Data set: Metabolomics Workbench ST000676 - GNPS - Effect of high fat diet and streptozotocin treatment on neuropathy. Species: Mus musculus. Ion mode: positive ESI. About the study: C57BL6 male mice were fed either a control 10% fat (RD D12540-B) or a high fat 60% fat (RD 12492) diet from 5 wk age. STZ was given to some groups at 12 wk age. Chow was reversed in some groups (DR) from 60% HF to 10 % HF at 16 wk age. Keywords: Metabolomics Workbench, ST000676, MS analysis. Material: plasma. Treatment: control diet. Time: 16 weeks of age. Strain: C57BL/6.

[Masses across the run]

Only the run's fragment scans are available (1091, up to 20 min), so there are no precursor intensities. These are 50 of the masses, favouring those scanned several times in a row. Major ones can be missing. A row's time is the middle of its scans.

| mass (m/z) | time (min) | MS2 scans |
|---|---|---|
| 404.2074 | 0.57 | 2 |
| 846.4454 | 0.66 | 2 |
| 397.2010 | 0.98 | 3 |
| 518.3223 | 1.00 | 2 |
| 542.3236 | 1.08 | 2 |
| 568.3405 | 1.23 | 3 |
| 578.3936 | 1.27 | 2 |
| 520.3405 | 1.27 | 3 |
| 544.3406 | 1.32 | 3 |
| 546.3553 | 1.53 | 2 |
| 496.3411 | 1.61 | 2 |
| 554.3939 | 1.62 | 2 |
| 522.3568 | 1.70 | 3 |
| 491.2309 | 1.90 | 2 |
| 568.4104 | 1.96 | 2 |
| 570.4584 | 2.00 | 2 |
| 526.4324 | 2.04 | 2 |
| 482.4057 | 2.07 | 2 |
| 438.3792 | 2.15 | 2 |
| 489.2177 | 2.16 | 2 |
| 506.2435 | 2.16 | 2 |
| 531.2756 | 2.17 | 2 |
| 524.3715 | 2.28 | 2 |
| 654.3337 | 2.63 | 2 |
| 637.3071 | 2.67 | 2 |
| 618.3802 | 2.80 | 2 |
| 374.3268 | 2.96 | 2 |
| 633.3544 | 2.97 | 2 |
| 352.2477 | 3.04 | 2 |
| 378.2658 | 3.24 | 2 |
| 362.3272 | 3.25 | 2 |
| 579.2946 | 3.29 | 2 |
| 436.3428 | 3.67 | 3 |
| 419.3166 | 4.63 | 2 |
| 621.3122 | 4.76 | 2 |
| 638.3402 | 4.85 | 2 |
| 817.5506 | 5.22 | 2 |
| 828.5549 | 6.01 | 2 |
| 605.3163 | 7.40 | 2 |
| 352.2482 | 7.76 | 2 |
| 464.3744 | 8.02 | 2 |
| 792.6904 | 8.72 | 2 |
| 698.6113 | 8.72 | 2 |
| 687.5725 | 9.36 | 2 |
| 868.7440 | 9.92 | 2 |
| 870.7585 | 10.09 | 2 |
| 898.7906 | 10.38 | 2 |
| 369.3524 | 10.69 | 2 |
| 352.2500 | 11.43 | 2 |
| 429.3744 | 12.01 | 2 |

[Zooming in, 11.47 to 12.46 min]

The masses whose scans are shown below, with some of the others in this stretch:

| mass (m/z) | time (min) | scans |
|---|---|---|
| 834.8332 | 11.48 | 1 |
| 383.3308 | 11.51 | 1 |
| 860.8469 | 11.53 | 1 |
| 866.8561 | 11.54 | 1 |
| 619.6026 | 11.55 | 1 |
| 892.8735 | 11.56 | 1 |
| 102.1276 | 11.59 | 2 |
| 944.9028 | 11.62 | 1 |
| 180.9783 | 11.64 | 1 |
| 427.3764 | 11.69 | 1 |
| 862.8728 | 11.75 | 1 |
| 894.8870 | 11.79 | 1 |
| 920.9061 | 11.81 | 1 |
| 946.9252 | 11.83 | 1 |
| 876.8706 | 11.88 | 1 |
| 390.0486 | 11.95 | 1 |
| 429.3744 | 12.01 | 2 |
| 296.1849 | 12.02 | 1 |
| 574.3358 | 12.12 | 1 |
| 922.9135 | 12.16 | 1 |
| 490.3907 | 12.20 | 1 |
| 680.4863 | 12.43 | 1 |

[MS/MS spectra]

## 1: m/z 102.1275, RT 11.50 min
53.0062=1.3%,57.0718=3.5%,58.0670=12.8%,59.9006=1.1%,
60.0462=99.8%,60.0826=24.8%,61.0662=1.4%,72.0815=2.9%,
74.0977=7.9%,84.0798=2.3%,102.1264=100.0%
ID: Tentative composition C6H16N+. Some main peaks are unassigned, so the spectrum may be mixed.

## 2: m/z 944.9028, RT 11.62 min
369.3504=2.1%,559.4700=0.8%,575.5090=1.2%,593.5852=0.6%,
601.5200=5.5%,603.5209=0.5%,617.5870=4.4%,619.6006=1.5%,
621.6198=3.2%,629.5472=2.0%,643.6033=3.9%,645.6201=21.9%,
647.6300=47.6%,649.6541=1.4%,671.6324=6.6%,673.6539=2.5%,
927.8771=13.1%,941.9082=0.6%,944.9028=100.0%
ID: Assigned ions: 927.8771 C61H115O5+, 671.6324 C45H83O3+, 647.6300 C43H83O3+, 645.6201 C43H81O3+, 643.6033 C43H79O3+, 617.5870 C41H77O3+. Tentative composition C61H118NO5+.

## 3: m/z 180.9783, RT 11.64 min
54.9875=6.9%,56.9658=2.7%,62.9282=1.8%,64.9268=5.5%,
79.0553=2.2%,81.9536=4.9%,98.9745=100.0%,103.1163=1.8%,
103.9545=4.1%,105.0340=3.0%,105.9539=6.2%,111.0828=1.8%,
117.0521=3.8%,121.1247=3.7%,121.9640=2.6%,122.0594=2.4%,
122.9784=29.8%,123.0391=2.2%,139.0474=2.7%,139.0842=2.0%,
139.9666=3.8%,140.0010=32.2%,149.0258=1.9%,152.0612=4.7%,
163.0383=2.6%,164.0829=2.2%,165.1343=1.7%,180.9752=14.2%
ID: Reads as inorganic or metal-containing ion.

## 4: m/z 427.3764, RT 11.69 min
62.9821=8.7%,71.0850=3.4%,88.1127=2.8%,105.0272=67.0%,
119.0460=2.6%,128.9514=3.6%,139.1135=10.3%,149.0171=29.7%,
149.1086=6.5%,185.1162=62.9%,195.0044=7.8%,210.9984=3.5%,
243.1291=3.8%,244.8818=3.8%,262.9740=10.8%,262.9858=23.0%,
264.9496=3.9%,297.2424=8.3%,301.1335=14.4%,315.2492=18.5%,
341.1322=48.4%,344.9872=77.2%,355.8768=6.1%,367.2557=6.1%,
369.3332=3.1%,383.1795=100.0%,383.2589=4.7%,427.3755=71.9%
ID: Assigned ions: 297.2424 C18H33O3+, 185.1162 C10H17O3+. Composition C26H51O4+; not identified further. Some main peaks are unassigned, so the spectrum may be mixed.

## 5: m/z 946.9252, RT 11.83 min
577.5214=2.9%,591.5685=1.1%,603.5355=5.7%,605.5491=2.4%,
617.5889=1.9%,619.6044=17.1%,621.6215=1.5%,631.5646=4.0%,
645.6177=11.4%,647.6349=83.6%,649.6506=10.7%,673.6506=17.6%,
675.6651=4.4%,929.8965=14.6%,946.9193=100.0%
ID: Mass differences fit NH3 to 929.8965. C61H120NO5+; most likely C61H116O5 as [M+NH4]+. No structure assigned. A better scan would help confirm this.

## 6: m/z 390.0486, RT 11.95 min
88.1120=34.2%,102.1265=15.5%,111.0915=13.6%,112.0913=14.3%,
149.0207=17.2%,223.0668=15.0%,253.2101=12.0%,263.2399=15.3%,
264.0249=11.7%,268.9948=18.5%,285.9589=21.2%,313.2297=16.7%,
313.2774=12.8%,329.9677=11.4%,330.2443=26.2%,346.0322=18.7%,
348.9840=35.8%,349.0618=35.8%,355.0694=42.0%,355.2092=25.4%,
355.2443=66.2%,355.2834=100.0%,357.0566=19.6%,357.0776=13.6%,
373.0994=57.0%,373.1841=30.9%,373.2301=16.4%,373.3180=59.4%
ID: Small ions: 111.0915 C6H11N2+, 102.1265 C6H16N+, 88.1120 C5H14N+.

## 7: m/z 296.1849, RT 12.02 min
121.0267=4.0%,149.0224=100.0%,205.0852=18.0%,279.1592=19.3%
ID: Peaks explained: 279.1592 C16H23O4+, 149.0224 C8H5O3+. [M+NH4]+ of C16H22O4; probably Dibutyl phthalate, CCCCOC(=O)c1ccccc1C(=O)OCCCC or a near isomer. Class: Benzene and substituted derivatives.
Ranked candidates for C16H22O4 [M+NH4]+: Dibutyl phthalate, CCCCOC(=O)c1ccccc1C(=O)OCCCC 45%; Diisobutyl phthalate, CC(C)COC(=O)c1ccccc1C(=O)OCC(C)C 3%; none of these 52%

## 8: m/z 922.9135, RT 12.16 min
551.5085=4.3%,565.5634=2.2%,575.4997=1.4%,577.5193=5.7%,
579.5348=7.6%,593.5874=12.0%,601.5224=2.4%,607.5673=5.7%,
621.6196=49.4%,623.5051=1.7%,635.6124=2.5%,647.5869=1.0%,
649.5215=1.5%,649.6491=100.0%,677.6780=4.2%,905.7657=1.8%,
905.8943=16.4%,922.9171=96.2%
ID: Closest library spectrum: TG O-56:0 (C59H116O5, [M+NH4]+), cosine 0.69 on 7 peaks; too weak to name it.

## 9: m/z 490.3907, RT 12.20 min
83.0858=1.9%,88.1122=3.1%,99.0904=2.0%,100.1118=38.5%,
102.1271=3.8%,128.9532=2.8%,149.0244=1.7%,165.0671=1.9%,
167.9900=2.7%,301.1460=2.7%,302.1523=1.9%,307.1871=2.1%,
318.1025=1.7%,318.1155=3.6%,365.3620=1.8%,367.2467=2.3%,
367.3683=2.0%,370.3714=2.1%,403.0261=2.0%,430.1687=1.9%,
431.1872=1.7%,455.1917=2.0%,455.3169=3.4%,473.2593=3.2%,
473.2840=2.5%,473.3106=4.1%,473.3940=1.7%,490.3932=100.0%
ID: Small ions: 102.1271 C6H16N+, 100.1118 C6H14N+, 99.0904 C5H11N2+, 88.1122 C5H14N+, 83.0858 C6H11+. Ranked ion formulas (unconfirmed): C30H52NO4+ 0.27.

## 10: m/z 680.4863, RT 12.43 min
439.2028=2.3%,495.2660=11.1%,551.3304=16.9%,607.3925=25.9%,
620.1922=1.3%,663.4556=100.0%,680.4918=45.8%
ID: Mass differences fit NH3 to 663.4556. Assigned ions: 663.4556 C42H64O4P+, 607.3925 C38H56O4P+, 551.3304 C34H48O4P+, 495.2660 C30H40O4P+. [M+NH4]+ of C42H63O4P; probably Tris(2,4-di-tert-butylphenyl)phosphate, CC(C)(C)c1ccc(OP(=O)(Oc2ccc(C(C)(C)C)cc2C(C)(C)C)Oc2ccc(C(C)(C)C)cc2C(C)(C)C)c(C(C)(C)C)c1 or a near isomer. Class: Organic phosphoric acids and derivatives.
Ranked candidates for C42H63O4P [M+NH4]+: Tris(2,4-di-tert-butylphenyl)phosphate, CC(C)(C)c1ccc(OP(=O)(Oc2ccc(C(C)(C)C)cc2C(C)(C)C)Oc2ccc(C(C)(C)C)cc2C(C)(C)C)c(C(C)(C)C)c1 36%; none of these 64%

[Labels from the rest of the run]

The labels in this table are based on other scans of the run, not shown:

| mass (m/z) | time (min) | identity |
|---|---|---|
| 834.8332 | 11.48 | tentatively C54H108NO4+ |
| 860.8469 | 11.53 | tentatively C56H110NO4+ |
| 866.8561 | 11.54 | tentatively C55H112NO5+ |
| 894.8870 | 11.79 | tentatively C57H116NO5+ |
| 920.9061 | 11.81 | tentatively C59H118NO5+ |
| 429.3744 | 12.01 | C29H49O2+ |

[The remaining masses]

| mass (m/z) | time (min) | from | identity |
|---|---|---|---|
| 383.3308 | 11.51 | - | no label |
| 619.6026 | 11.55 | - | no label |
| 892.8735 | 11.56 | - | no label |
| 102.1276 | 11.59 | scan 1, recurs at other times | tentatively C6H16N+ (the spectrum may be mixed) (perhaps background, or a peak's tail) |
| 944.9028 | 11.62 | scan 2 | tentatively C61H118NO5+ |
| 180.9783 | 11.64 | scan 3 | probably an inorganic or metal-containing ion |
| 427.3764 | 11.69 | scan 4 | probably C26H51O4+ (the spectrum may be mixed) |
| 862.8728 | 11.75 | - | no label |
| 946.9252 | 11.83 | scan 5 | probably C61H116O5 [M+NH4]+ |
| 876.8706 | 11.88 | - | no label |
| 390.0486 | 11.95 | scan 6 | no label |
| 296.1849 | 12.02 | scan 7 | likely Dibutyl phthalate or an isomer, C16H22O4 [M+NH4]+, usually a lab contaminant |
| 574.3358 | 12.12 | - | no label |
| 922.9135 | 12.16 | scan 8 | no label |
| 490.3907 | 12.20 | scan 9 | no label |
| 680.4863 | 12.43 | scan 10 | likely Tris(2,4-di-tert-butylphenyl)phosphate or an isomer, C42H63O4P [M+NH4]+, usually a lab contaminant |